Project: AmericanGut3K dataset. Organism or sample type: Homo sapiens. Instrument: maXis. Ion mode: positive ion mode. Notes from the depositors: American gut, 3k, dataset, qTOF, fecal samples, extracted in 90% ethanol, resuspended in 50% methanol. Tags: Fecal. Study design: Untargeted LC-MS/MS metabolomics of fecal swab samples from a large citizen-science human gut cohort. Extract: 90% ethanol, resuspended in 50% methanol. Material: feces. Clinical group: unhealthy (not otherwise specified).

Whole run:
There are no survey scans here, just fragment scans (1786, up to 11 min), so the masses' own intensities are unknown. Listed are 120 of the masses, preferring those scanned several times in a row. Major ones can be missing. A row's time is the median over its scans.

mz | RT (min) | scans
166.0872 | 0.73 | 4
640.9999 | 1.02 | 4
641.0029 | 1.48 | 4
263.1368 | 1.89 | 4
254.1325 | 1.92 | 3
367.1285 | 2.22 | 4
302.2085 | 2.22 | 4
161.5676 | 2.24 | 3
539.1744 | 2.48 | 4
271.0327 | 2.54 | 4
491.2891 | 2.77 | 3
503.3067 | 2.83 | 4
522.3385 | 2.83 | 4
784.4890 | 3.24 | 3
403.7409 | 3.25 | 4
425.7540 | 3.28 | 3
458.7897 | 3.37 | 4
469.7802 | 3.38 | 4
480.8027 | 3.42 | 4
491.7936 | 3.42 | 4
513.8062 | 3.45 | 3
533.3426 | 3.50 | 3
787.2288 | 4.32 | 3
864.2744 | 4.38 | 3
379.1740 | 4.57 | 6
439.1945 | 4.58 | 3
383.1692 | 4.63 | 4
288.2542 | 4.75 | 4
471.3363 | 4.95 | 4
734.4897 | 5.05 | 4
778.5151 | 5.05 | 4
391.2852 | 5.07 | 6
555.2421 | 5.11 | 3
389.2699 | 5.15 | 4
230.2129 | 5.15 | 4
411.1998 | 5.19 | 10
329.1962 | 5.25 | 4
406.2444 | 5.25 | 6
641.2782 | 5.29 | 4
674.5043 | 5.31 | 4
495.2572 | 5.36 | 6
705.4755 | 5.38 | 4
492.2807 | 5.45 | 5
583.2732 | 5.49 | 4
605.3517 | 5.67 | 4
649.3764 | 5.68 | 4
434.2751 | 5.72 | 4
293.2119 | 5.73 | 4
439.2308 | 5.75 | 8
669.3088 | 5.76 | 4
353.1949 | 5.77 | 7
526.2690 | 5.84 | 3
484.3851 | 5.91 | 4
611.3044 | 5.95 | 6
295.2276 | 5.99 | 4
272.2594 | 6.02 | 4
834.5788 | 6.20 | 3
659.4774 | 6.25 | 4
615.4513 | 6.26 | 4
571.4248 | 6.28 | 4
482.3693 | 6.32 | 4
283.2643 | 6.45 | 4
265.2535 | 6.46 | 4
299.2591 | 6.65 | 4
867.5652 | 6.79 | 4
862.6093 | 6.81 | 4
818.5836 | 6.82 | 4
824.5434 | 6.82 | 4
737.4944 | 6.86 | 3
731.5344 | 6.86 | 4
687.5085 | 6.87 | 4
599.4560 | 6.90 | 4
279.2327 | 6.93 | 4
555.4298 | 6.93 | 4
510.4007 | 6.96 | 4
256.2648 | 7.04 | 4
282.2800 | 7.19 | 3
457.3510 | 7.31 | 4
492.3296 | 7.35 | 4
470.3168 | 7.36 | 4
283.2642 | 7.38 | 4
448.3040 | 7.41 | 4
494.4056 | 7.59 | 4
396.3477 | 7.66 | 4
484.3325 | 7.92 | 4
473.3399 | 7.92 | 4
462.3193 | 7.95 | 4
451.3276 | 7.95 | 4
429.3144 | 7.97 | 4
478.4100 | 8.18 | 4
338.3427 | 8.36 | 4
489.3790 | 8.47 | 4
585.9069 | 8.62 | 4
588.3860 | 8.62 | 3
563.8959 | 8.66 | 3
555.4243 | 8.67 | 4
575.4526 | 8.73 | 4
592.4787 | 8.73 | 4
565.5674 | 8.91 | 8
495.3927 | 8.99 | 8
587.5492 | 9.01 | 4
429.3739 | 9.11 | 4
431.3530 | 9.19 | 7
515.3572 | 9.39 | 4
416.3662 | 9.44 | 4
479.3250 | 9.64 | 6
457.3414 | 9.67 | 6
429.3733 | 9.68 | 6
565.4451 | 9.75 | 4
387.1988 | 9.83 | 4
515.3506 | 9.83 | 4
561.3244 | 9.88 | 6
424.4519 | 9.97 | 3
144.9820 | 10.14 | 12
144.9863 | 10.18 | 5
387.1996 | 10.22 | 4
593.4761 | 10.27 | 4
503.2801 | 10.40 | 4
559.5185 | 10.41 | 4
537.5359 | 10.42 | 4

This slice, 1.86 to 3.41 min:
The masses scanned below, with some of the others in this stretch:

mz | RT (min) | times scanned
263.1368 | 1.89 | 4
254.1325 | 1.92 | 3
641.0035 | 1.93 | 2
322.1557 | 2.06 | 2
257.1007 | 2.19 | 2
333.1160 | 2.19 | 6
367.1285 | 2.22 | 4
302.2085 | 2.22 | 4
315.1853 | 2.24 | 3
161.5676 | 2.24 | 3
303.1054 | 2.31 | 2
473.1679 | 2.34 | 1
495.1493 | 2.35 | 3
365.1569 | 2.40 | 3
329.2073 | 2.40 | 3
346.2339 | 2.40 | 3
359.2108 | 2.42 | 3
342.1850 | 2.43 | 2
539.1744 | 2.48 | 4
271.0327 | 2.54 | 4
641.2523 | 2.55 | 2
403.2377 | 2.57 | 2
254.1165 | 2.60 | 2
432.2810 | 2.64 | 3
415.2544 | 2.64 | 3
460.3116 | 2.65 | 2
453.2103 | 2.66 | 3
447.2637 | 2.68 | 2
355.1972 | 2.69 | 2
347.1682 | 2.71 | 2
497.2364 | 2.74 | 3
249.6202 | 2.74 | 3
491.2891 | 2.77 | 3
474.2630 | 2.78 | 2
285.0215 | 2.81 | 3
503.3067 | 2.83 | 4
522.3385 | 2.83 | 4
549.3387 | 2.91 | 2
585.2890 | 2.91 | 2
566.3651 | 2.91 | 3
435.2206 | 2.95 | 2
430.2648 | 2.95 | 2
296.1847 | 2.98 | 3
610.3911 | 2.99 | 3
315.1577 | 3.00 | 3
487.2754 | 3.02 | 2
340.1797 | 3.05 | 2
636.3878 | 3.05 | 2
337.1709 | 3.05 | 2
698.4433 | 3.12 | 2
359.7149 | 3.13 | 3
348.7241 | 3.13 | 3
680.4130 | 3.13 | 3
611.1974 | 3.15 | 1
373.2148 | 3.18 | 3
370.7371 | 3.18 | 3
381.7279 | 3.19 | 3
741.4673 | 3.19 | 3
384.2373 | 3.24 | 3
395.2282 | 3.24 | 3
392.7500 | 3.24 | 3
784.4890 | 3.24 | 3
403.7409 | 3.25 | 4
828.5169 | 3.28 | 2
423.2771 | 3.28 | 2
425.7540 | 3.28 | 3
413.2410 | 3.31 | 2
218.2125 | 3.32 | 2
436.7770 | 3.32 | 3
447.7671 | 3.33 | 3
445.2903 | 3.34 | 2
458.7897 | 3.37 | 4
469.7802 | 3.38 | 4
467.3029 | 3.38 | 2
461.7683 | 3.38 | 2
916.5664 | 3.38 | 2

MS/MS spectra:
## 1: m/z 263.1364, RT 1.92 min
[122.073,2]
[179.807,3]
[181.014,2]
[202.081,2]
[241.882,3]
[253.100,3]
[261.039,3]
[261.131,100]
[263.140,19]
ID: Best ion formula, uncertain: C12H20N2NaO3+. Another ion of the same compound would help confirm this.

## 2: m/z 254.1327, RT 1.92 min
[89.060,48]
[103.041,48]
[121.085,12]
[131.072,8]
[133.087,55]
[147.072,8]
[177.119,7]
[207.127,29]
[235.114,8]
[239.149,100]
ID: Fragments with one fitting formula: 121.085 C5H13O3+.

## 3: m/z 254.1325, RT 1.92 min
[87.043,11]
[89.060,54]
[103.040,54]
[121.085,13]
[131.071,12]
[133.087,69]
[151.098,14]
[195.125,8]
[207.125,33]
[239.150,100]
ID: Fragments with one fitting formula: 121.085 C5H13O3+, 87.043 C4H7O2+.

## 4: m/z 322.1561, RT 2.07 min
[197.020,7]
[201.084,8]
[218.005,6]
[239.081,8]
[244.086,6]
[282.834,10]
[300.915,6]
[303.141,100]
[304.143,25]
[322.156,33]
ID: Best ion formula, uncertain: C19H20N3O2+. A better scan would help confirm this.

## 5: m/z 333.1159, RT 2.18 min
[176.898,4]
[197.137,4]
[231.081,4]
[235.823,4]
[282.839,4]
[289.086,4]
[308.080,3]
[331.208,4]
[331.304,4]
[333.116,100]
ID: Best ion formula, uncertain: C12H22NaO9+. A better scan would help confirm this.

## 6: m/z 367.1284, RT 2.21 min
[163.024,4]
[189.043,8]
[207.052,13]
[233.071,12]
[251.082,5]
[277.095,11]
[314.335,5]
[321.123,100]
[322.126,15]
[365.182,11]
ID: C20H19N2O5+; most likely C20H18N2O5 as [M+H]+. No structure assigned. A better scan would help confirm this. Estimated probability 0.76.
Annotated peaks: 321.123 C19H17N2O3+; 277.095 C14H15NO5+•; 251.082 C15H11N2O2+; 233.071 C15H9N2O+; 207.052 C10H9NO4+•

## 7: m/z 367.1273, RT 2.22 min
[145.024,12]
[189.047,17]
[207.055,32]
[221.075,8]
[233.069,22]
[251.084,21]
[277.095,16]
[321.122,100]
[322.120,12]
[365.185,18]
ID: Best ion formula, uncertain: C20H19N2O5+. A better scan would help confirm this. Estimated probability 0.78.
Annotated peaks: 321.122 C19H17N2O3+; 277.095 C17H13N2O2+; 233.069 C12H11NO4+•; 207.055 C13H7N2O+; 145.024 C4H5N2O4+

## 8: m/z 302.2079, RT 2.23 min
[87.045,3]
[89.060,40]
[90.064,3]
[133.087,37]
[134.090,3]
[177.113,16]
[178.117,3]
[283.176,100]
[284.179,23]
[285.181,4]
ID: Reads as magnesium adduct ion (MgC16H31O2Na+). Estimated probability 0.53.

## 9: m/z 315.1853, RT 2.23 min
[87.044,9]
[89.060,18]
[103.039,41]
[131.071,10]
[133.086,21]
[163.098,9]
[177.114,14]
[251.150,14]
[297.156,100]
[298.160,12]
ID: Reads as magnesium adduct ion (MgC15H31O3S+). Estimated probability 0.50.

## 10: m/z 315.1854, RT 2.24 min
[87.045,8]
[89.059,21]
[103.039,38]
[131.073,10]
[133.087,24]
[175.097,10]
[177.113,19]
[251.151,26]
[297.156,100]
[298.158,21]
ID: Reads as magnesium adduct ion (MgC15H31O3S+). Estimated probability 0.50.

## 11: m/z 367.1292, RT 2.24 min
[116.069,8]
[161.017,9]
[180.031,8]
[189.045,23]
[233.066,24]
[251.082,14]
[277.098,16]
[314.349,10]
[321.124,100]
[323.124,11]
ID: Best ion formula, uncertain: C20H19N2O5+. A better scan would help confirm this. Estimated probability 0.78.
Annotated peaks: 321.124 C19H17N2O3+; 277.098 C17H13N2O2+; 251.082 C15H11N2O2+

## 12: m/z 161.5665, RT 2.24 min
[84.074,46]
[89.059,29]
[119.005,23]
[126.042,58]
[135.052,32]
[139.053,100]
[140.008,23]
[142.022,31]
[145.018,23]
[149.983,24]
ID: Not annotated.

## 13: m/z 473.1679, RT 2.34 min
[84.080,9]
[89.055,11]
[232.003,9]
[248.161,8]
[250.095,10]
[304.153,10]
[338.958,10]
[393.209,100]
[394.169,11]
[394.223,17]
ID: Precursor loses SO3 to 393.209. Fragments with one fitting formula: 84.080 C5H10N+.

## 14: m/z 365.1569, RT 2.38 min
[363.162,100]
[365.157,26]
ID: Best ion formula, uncertain: C14H30KO8+. Another ion of the same compound would help confirm this. Much of the strong signal is not assigned to this ion.

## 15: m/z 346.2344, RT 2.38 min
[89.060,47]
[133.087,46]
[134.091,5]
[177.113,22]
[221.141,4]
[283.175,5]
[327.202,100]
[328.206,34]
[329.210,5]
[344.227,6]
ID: Fragments with one fitting formula: 89.060 C4H9O2+. Often a marker: 89.060 (polyethylene glycol unit); isomers are possible.

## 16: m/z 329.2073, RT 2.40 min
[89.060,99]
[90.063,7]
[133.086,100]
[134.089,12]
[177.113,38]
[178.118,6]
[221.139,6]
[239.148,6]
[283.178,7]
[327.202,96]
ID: Fragments with one fitting formula: 89.060 C4H9O2+. Often a marker: 89.060 (polyethylene glycol unit); isomers are possible.

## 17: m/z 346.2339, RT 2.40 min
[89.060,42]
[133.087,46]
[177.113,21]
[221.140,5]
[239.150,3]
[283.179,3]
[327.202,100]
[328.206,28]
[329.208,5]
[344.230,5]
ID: Best ion formula, uncertain: C14H34NO8+. What was isolated is the M+2 isotope of that ion. Estimated probability 0.57.

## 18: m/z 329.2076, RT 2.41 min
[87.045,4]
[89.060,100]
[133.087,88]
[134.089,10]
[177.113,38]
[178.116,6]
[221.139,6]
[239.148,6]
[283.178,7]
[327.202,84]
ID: Fragments with one fitting formula: 89.060 C4H9O2+. Often a marker: 89.060 (polyethylene glycol unit); isomers are possible.

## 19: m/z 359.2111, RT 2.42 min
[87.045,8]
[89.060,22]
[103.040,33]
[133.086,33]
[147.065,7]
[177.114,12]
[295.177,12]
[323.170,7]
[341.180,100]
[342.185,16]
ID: Reads as magnesium adduct ion (MgC17H35O4S+). Estimated probability 0.81.

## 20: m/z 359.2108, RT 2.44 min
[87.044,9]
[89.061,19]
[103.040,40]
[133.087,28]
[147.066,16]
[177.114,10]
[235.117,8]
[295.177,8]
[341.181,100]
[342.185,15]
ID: Reads as magnesium adduct ion (MgC17H35O4S+). Estimated probability 0.81.

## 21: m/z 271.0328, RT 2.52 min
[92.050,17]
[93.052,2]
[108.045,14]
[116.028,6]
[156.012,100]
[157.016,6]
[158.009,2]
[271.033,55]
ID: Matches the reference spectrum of sulfamethizole. Formula C9H10N4O2S2, ion [M+H]+, structure Cc1nnc(NS(=O)(=O)c2ccc(N)cc2)s1. Compound class: Benzenoids / Benzene and substituted derivatives.
Annotated peaks: 271.033 C9H11N4O2S2+ precursor; 158.009 C6H8NS2+; 116.028 C3H6N3S+; 108.045 C6H6NO+; 92.050 C6H6N+

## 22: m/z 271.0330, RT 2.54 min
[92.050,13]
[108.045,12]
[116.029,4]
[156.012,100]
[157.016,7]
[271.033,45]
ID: [M+H]+, C9H10N4O2S2, Cc1nnc(NS(=O)(=O)c2ccc(N)cc2)s1, sulfamethizole [level 2]. (Benzenoids / Benzene and substituted derivatives).
Annotated peaks: 271.033 C9H11N4O2S2+ precursor; 156.012 C6H6NO2S+; 108.045 C6H6NO+; 92.050 C6H6N+

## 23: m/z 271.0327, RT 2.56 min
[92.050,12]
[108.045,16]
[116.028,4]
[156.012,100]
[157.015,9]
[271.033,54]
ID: Neutral formula C9H10N4O2S2 ([M+H]+); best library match sulfamethizole, SMILES c1cc(S(=O)(=O)Nc2nnc(C)s2)ccc1N. Compound class: Benzenoids / Benzene and substituted derivatives.
Annotated peaks: 271.033 C9H11N4O2S2+ precursor; 116.028 C3H6N3S+; 108.045 C6H6NO+; 92.050 C6H6N+

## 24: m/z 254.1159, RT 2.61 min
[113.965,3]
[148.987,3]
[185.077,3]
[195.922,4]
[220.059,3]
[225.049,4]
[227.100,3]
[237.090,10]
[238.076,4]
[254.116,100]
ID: Best ion formula, uncertain: C12H12N7+.

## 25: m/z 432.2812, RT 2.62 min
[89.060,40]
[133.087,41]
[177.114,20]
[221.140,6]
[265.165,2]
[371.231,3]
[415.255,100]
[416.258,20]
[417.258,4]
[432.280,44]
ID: Ion formula C18H42NO10+; adduct and structure open. Estimated probability 1.00. Likely class: Organooxygen compounds.
Annotated peaks: 432.280 C18H42NO10+ precursor; 415.255 C18H39O10+; 89.060 C4H9O2+

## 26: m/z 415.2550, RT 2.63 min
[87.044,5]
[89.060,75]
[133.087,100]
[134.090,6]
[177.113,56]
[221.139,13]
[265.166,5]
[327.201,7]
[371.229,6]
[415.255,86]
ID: Putatively Nonaethylene glycol (C18H38O10, [M+H]+): OCCOCCOCCOCCOCCOCCOCCOCCOCCO. Belongs to Organic oxygen compounds > Organooxygen compounds.
Annotated peaks: 415.255 C18H39O10+ precursor; 371.229 C16H35O9+; 327.201 C14H31O8+; 89.060 C4H9O2+; 87.044 C4H7O2+

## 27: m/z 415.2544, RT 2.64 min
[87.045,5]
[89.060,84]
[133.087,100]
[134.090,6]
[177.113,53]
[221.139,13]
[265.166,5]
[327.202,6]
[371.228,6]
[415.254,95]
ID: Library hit: Nonaethylene glycol; C18H38O10; [M+H]+; OCCOCCOCCOCCOCCOCCOCCOCCOCCO. Class: Organic oxygen compounds / Organooxygen compounds.
Annotated peaks: 415.254 C18H39O10+ precursor; 371.228 C16H35O9+; 327.202 C14H31O8+; 89.060 C4H9O2+

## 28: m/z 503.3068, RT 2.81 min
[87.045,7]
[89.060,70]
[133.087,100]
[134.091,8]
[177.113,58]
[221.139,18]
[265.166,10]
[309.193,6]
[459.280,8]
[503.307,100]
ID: Level 2: undecaethylene glycol | C22H46O12 | [M+H]+ | OCCOCCOCCOCCOCCOCCOCCOCCOCCOCCOCCO. Class: Organic oxygen compounds > Organooxygen compounds.
Annotated peaks: 503.307 C22H47O12+ precursor; 459.280 C20H43O11+; 89.060 C4H9O2+; 87.045 C4H7O2+

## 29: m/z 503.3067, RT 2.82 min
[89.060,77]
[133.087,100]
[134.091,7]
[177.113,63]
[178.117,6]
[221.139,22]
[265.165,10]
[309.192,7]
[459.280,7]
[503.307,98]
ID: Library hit: undecaethylene glycol; C22H46O12; [M+H]+; O(CCOCCOCCOCCOCCO)CCOCCOCCOCCOCCOCCO. Class: Organic oxygen compounds / Organooxygen compounds.
Annotated peaks: 503.307 C22H47O12+ precursor; 459.280 C20H43O11+; 265.165 C12H25O6+; 89.060 C4H9O2+

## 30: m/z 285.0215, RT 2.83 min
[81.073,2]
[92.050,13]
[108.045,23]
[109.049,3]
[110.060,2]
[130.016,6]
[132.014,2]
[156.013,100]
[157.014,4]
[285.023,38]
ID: Neutral formula C10H9ClN4O2S ([M+H]+); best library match Sulfachloropyridazine, SMILES Nc1ccc(S(=O)(=O)Nc2ccc(Cl)nn2)cc1. The spectrum does not separate it from Sulfaclozine (Nc1ccc(S(=O)(=O)Nc2cncc(Cl)n2)cc1). (Benzenoids > Benzene and substituted derivatives).
Annotated peaks: 285.023 C10H10ClN4O2S+ precursor; 130.016 C4H5ClN3+; 110.060 C6H8NO+; 108.045 C6H6NO+; 92.050 C6H6N+

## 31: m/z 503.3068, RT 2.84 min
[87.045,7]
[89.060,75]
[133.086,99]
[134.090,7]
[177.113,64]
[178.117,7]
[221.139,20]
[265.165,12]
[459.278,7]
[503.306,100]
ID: [M+H]+ of undecaethylene glycol (C22H46O12); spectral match. C(CO)OCCOCCOCCOCCOCCOCCOCCOCCOCCOCCO. Compound class: Organooxygen compounds.
Annotated peaks: 503.306 C22H47O12+ precursor; 265.165 C12H25O6+; 89.060 C4H9O2+; 87.045 C4H7O2+

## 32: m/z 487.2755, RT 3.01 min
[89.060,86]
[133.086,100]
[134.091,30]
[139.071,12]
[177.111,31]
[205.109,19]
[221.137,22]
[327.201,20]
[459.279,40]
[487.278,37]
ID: Ion formula C21H43O12+; adduct and structure open. Estimated probability 0.90.
Annotated peaks: 487.278 C21H43O12+ precursor; 459.279 C20H43O11+; 327.201 C14H31O8+; 89.060 C4H9O2+

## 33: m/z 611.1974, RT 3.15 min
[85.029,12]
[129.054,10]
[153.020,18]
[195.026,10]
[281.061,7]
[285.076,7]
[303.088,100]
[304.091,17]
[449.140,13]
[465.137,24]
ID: Ion formula C28H35O15+; adduct and structure open. A better scan would help confirm this.

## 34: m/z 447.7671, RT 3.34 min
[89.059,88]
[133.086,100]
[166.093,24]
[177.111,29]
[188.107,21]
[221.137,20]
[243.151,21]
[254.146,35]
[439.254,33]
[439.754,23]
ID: Fragments with one fitting formula: 89.059 C4H9O2+. Often a marker: 89.059 (polyethylene glycol unit); isomers are possible.

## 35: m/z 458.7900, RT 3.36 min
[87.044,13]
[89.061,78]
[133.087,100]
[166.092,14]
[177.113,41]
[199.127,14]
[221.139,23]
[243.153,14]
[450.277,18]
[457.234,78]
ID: Fragments with one fitting formula: 87.044 C4H7O2+.

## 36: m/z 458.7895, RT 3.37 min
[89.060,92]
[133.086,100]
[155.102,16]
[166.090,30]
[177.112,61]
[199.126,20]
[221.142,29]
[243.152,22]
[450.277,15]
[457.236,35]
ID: Fragments with one fitting formula: 89.060 C4H9O2+. Often a marker: 89.060 (polyethylene glycol unit); isomers are possible.

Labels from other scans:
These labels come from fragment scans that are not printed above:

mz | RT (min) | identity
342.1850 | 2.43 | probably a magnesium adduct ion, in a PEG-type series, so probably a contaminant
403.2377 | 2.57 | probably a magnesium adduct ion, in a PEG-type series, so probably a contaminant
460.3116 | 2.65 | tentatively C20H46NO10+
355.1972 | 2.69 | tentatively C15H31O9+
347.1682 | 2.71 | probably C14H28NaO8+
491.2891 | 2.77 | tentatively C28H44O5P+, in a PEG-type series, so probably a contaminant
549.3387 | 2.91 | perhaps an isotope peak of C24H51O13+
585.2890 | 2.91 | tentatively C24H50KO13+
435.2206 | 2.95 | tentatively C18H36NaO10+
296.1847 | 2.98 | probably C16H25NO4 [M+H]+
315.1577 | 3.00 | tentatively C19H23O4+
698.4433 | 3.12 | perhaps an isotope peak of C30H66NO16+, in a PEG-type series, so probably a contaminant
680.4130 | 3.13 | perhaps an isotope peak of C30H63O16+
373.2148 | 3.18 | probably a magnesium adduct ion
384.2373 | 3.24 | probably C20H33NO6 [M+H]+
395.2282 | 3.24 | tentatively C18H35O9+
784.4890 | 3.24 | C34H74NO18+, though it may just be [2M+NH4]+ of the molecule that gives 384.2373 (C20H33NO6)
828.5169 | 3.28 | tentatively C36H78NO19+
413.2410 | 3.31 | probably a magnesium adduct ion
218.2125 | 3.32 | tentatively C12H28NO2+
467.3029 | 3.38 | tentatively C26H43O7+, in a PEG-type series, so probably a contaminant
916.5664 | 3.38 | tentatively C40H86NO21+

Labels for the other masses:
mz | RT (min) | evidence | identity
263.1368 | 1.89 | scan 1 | tentatively C12H20N2NaO3+
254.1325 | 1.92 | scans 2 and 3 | unassigned
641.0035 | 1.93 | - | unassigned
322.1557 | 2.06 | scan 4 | tentatively C19H20N3O2+
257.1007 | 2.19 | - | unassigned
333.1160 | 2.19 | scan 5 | tentatively C12H22NaO9+
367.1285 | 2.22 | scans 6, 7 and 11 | probably C20H18N2O5 [M+H]+
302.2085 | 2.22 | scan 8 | probably a magnesium adduct ion
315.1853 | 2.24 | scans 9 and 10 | probably a magnesium adduct ion, in a PEG-type series, so probably a contaminant
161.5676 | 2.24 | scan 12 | unassigned
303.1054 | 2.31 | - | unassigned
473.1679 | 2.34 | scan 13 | unassigned
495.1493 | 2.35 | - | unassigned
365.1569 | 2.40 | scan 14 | tentatively C14H30KO8+ (the spectrum may be mixed)
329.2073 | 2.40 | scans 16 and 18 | unassigned
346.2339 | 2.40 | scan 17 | perhaps an isotope peak of C14H34NO8+
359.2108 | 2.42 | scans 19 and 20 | probably a magnesium adduct ion, in a PEG-type series, so probably a contaminant
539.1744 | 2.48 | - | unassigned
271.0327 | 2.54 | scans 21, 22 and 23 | putatively sulfamethizole, C9H10N4O2S2 [M+H]+, often an added standard
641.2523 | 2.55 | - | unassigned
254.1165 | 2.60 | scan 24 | tentatively C12H12N7+
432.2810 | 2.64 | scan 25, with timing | probably [M+NH4]+ of the molecule that gives 415.2544 (putatively Nonaethylene glycol), usually a lab contaminant
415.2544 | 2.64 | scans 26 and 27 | putatively Nonaethylene glycol, C18H38O10 [M+H]+, usually a lab contaminant
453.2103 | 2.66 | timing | probably [M+K]+ of the molecule that gives 415.2544 (putatively Nonaethylene glycol), usually a lab contaminant
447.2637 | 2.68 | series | probably an ethoxylated polymer, in a series with steps of C2H4O
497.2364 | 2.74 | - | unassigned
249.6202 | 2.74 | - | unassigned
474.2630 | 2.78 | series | probably an ethoxylated polymer, in a series with steps of C2H4O
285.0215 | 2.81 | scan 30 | putatively Sulfachloropyridazine or an isomer, C10H9ClN4O2S [M+H]+, often an added standard
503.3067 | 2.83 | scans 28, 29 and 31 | putatively undecaethylene glycol, C22H46O12 [M+H]+, usually a lab contaminant
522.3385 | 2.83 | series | probably an ethoxylated polymer, in a series with steps of C2H4O
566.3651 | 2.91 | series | probably an ethoxylated polymer, in a series with steps of C2H4O
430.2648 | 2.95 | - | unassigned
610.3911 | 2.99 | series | probably an ethoxylated polymer, in a series with steps of C2H4O
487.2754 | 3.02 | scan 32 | C21H43O12+
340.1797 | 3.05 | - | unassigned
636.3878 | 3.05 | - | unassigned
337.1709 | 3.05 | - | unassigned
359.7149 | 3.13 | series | probably an ethoxylated polymer, in a series with steps of C2H4O
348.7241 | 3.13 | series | probably an ethoxylated polymer, in a series with steps of C2H4O
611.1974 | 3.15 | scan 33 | probably C28H35O15+
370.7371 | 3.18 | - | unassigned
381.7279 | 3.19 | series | probably an ethoxylated polymer, in a series with steps of C2H4O
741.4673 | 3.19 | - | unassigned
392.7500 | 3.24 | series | probably an ethoxylated polymer, in a series with steps of C2H4O
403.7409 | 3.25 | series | probably an ethoxylated polymer, in a series with steps of C2H4O
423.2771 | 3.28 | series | probably an ethoxylated polymer, in a series with steps of C2H4O
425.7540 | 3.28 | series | probably an ethoxylated polymer, in a series with steps of C2H4O
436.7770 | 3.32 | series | probably an ethoxylated polymer, in a series with steps of C2H4O
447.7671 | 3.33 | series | probably an ethoxylated polymer, in a series with steps of C2H4O
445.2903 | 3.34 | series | probably an ethoxylated polymer, in a series with steps of C2H4O
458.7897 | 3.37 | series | probably an ethoxylated polymer, in a series with steps of C2H4O
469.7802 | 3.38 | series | probably an ethoxylated polymer, in a series with steps of C2H4O
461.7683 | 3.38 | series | probably an ethoxylated polymer, in a series with steps of C2H4O

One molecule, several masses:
- At 2.64 min, 3 masses probably come from one molecule, putatively Nonaethylene glycol (C18H38O10), usually a lab contaminant: 415.2544 [M+H]+, 432.2810 [M+NH4]+ and 453.2103 [M+K]+.